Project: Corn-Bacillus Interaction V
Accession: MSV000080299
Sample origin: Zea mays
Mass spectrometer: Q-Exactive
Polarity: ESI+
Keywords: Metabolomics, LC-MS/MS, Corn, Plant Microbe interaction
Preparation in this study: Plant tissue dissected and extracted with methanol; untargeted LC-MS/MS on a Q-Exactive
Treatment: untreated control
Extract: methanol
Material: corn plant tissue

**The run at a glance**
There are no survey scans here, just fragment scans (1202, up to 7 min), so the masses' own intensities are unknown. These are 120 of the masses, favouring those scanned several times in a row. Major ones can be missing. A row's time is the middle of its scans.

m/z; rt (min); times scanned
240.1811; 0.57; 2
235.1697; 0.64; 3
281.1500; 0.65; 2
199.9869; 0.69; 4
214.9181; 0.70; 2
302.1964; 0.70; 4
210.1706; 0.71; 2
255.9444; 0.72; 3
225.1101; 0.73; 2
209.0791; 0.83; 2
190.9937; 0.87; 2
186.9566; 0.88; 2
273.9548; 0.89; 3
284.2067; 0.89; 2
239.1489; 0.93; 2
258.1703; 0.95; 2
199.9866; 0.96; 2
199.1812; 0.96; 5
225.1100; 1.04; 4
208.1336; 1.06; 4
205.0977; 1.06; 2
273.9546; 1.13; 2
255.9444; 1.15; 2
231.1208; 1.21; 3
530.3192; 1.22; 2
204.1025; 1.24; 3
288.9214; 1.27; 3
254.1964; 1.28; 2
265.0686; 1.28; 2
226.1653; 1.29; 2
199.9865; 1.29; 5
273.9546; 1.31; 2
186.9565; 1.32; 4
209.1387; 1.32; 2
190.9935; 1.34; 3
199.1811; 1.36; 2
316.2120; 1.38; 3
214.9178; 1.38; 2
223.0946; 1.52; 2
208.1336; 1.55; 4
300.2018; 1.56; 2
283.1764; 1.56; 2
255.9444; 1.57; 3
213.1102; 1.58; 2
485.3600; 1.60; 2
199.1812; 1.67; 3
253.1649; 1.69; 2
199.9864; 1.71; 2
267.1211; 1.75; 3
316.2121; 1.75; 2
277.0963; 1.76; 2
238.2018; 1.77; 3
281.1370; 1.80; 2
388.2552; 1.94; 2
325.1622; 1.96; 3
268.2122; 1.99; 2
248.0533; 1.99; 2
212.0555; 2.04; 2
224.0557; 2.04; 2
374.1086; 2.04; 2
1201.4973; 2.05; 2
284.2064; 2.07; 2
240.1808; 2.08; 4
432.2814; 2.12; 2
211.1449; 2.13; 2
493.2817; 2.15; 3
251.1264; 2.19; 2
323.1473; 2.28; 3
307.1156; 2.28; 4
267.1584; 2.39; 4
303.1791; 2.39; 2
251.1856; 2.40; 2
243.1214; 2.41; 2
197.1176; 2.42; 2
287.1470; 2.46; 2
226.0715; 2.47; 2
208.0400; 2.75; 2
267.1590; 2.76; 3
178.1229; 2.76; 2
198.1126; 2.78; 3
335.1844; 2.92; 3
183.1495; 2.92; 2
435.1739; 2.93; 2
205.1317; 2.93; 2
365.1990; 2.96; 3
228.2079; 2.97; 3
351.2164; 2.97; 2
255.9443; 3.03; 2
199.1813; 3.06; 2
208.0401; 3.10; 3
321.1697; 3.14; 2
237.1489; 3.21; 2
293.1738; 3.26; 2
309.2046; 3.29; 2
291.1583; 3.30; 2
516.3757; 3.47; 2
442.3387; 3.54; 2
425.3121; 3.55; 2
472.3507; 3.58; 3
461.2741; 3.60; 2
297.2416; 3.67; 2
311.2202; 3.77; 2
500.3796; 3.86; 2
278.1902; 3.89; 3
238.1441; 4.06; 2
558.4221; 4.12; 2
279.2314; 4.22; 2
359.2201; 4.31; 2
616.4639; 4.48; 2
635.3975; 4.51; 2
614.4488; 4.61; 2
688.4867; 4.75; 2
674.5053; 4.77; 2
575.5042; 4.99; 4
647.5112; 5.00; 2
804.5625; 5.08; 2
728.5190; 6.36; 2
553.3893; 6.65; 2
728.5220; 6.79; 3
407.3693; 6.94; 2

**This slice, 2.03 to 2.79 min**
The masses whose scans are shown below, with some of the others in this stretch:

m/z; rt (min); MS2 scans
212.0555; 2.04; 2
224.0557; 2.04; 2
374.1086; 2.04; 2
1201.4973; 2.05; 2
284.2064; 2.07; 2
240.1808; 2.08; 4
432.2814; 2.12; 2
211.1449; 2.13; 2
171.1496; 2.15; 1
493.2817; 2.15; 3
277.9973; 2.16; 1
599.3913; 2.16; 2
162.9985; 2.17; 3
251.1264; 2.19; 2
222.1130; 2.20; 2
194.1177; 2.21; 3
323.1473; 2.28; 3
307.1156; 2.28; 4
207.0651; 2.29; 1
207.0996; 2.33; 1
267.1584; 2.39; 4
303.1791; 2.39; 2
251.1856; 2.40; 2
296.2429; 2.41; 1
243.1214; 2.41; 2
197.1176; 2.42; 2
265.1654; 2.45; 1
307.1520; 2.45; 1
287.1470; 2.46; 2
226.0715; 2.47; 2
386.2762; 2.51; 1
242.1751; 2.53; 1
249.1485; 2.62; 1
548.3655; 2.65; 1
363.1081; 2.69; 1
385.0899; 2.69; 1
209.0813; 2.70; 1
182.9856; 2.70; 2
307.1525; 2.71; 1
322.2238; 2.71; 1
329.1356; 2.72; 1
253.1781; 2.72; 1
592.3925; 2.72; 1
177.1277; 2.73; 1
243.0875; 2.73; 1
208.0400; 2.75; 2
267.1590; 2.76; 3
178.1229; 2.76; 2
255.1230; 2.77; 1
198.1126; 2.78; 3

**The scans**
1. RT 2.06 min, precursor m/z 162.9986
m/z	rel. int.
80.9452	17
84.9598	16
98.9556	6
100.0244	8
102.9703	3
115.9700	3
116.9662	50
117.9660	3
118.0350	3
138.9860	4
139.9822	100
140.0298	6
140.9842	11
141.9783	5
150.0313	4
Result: Likely inorganic or metal-containing ion. Estimated probability 0.80.

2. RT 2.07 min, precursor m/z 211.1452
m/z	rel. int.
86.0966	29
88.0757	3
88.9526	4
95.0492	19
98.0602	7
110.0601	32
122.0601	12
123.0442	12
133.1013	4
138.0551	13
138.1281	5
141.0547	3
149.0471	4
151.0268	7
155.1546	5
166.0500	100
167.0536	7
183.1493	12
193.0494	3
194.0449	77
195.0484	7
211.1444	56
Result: C11H19N2O2+; most likely C11H18N2O2 as [M+H]+. No structure assigned.

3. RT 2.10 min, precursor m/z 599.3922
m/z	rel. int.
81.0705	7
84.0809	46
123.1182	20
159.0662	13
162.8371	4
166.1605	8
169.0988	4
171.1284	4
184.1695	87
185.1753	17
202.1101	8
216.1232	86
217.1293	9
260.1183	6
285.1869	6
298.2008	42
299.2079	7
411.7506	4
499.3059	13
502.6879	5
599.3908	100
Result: Tentative composition C31H55N2O9+. Estimated probability 0.67.
Assigned peaks: 599.3908 C31H55N2O9+ (precursor); 499.3059 C30H43O6+; 298.2008 C16H28NO4+; 216.1232 C10H18NO4+; 184.1695 C11H22NO+; 84.0809 C5H10N+; 81.0705 C6H9+

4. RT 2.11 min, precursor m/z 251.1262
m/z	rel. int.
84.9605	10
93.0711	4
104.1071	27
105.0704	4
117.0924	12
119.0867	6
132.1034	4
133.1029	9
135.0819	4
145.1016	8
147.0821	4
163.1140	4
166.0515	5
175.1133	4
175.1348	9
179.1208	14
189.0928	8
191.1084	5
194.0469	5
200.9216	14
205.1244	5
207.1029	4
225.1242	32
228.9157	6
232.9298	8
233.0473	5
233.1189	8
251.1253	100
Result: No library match. No formula scored well. Fragments with one fitting formula: 145.1016 C11H13+, 104.1071 C5H14NO+. Commonly read as 104.1071 (choline), though other structures fit.

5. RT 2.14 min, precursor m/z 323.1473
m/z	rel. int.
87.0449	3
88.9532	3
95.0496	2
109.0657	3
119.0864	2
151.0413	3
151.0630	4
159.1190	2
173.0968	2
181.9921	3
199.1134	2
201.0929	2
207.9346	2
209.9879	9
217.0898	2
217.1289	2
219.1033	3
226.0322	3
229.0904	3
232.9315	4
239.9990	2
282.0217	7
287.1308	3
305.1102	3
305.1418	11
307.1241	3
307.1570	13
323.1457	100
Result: Tentative composition C15H24NaO6+.

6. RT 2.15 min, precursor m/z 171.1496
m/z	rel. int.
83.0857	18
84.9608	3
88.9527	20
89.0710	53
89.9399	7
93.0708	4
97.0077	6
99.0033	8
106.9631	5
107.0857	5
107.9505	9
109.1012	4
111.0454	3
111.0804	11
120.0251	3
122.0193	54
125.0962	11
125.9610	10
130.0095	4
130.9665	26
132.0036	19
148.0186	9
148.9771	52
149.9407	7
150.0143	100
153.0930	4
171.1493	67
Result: Tentative composition C9H19N2O+. The call may need more than this one scan. Much of the strong signal is not assigned to this ion.

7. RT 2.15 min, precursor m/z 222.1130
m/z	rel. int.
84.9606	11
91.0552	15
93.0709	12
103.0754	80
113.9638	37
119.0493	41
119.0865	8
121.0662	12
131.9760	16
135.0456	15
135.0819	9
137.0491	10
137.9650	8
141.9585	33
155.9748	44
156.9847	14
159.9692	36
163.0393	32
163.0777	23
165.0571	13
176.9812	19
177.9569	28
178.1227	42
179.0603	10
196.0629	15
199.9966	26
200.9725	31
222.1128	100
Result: Tentative composition C12H16NO3+.

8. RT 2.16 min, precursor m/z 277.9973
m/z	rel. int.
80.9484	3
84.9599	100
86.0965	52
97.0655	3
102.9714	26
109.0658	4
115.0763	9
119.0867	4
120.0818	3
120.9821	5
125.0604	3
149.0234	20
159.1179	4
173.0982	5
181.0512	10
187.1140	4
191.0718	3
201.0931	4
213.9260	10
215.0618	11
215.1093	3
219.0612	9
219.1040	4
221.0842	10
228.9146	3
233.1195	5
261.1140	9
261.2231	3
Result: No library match. No formula scored well.

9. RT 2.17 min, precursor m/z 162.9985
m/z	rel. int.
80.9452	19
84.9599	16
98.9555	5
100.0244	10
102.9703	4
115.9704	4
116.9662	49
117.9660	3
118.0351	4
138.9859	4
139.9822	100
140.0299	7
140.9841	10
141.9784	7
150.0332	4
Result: Likely inorganic or metal-containing ion. Estimated probability 0.80.

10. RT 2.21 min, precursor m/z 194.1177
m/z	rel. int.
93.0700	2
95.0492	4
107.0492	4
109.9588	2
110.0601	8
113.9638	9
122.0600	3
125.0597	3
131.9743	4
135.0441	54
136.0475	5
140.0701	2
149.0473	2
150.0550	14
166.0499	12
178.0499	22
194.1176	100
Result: C11H16NO2+; most likely C11H15NO2 as [M+H]+. No structure assigned. Estimated probability 0.73.
Assigned peaks: 194.1176 C11H16NO2+ (precursor); 150.0550 C8H8NO2+; 135.0441 C8H7O2+; 125.0597 C7H9O2+; 122.0600 C7H8NO+; 110.0601 C6H8NO+; 107.0492 C7H7O+; 95.0492 C6H7O+

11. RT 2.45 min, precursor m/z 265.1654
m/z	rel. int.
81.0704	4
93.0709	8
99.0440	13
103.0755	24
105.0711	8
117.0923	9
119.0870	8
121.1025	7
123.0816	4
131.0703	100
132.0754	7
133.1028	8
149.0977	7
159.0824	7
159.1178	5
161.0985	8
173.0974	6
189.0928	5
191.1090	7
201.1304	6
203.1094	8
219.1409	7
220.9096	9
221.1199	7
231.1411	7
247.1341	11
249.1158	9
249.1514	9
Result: C12H25O6+; most likely C12H24O6 as [M+H]+. No structure assigned. This ion alone may not settle the call. Estimated probability 0.79.
Assigned peaks: 131.0703 C6H11O3+; 103.0755 C5H11O2+; 99.0440 C5H7O2+

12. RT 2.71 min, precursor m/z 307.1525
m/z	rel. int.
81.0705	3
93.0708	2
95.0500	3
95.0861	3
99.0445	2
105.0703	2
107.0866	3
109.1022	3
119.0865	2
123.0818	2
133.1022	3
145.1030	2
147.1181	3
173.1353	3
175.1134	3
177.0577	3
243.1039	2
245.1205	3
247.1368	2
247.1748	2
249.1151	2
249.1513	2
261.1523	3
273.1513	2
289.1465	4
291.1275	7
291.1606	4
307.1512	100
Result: Tentative composition C15H24NaO5+. A better scan would help confirm this.

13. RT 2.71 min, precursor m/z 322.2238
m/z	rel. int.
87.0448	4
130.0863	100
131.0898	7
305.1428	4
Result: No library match. Candidate ion formulas, none certain: C15H32NO6+ 0.52.

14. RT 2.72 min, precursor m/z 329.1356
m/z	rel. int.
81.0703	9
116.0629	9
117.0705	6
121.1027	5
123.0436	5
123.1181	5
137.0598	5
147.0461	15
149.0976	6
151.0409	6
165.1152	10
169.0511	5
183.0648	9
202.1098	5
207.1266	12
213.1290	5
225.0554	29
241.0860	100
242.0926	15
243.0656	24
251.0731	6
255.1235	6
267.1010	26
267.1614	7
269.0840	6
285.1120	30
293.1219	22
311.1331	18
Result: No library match. No formula scored well. Fragments with one fitting formula: 117.0705 C9H9+, 81.0703 C6H9+.

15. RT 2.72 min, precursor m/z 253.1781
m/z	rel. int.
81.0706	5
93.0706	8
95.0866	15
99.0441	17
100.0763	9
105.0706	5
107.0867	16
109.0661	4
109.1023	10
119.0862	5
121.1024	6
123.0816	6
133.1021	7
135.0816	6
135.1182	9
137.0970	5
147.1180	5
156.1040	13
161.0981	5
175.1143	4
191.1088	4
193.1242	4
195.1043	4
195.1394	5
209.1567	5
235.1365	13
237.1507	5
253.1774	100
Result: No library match. No formula scored well.

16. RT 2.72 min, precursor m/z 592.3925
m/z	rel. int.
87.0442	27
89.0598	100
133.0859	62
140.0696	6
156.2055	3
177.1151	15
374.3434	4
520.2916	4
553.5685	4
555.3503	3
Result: C26H58NO13+; most likely C26H54O13 as [M+NH4]+. No structure assigned. Estimated probability 0.75. Likely class: Organooxygen compounds.
Assigned peaks: 177.1151 C11H15NO+•; 133.0859 C6H13O3+; 89.0598 C4H9O2+; 87.0442 C4H7O2+
Chance of each structure for C26H54O13 [M+NH4]+: 0.43 CCOCCOCCOCCOCCOCCOCCOCCOCCOCCOCCOCCOCCO; 0.05 OCCOCCOCCOCCOCCOCCCCOCCOCCOCCOCCOCCOCCO; 0.52 other

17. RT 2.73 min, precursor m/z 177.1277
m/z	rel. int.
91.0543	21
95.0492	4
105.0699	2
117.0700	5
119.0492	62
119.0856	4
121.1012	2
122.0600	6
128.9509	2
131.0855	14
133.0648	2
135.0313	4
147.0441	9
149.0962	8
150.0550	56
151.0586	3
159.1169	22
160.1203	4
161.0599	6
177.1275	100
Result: C12H17O+; most likely C12H16O as [M+H]+. No structure assigned. Estimated probability 0.82.
Assigned peaks: 177.1275 C12H17O+ (precursor); 159.1169 C12H15+; 149.0962 C10H13O+; 131.0855 C10H11+; 119.0856 C9H11+; 119.0492 C8H7O+; 117.0700 C9H9+; 95.0492 C6H7O+; 91.0543 C7H7+

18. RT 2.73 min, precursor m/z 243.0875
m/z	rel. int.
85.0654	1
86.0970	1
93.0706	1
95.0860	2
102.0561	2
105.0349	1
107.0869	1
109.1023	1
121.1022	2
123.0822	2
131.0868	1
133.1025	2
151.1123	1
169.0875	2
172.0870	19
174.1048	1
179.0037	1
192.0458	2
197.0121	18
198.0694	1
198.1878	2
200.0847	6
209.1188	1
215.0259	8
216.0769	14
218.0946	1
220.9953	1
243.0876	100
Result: [M+H]+ of C12H10N4O2; best candidate, uncertain: lumichrome, Cc1cc2nc3[nH]c(=O)[nH]c(=O)c3nc2cc1C. A better scan would help confirm this. Estimated probability 0.57.
Assigned peaks: 243.0876 C12H11N4O2+ (precursor); 216.0769 C11H10N3O2+; 172.0870 C10H10N3+
Chance of each structure for C12H10N4O2 [M+H]+: 0.57 lumichrome, Cc1cc2nc3[nH]c(=O)[nH]c(=O)c3nc2cc1C; 0.43 other

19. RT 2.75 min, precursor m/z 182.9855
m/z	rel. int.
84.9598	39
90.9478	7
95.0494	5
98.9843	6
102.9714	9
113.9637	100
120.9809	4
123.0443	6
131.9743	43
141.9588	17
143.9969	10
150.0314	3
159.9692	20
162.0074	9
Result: Likely inorganic or metal-containing ion. Estimated probability 0.80.

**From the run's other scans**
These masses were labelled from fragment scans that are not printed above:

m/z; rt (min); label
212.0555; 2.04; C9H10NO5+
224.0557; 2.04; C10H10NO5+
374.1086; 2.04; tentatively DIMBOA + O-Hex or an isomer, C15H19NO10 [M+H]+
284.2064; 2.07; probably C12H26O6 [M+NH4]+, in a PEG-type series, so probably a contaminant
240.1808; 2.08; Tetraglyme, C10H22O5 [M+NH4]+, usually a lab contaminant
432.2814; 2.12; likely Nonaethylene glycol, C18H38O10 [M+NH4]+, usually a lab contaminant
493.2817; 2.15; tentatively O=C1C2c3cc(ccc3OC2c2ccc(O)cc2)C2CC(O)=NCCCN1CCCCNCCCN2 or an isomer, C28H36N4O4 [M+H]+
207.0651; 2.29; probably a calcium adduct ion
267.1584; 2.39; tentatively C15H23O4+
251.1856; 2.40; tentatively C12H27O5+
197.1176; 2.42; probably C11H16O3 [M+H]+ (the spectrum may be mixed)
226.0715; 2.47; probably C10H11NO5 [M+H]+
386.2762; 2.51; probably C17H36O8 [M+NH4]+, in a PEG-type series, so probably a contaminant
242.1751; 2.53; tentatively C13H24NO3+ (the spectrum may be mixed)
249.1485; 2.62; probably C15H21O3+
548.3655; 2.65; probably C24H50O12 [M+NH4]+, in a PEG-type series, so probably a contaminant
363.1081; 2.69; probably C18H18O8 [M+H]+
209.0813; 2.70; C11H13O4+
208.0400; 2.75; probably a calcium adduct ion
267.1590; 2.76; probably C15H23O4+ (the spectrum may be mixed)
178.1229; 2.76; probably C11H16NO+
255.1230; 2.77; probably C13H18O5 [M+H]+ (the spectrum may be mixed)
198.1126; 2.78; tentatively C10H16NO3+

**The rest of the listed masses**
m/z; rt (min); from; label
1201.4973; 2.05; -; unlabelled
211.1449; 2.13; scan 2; probably C11H18N2O2 [M+H]+
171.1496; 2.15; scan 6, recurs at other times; tentatively C9H19N2O+ (the spectrum may be mixed) (perhaps background, or a peak's tail)
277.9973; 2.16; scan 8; unlabelled
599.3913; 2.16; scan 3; tentatively C31H55N2O9+
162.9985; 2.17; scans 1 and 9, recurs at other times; probably an inorganic or metal-containing ion (perhaps background, or a peak's tail)
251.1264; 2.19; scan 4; unlabelled
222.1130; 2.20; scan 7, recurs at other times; tentatively C12H16NO3+ (perhaps background, or a peak's tail)
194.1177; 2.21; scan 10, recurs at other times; probably C11H15NO2 [M+H]+ (perhaps background, or a peak's tail)
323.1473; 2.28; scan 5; tentatively C15H24NaO6+
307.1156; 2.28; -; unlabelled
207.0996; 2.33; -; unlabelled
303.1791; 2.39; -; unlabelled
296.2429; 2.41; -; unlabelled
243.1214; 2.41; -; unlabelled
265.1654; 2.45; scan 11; probably C12H24O6 [M+H]+
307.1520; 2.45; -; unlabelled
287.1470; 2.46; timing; probably [M+Na]+ of the molecule that gives 265.1654 (C12H24O6)
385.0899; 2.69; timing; probably [M+Na]+ of the molecule that gives 363.1081 (C18H18O8)
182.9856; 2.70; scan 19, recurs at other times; probably an inorganic or metal-containing ion (perhaps background, or a peak's tail)
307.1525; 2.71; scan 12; tentatively C15H24NaO5+
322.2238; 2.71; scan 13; unlabelled
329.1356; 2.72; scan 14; unlabelled
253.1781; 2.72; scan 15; unlabelled
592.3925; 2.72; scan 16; probably C26H54O13 [M+NH4]+, in a PEG-type series, so probably a contaminant
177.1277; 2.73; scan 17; probably C12H16O [M+H]+
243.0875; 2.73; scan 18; tentatively lumichrome, C12H10N4O2 [M+H]+

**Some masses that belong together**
- At 2.45 min, 2 masses probably come from one molecule, C12H24O6: 265.1654 [M+H]+ and 287.1470 [M+Na]+.
- At 2.69 min, 2 masses probably come from one molecule, C18H18O8: 363.1081 [M+H]+ and 385.0899 [M+Na]+.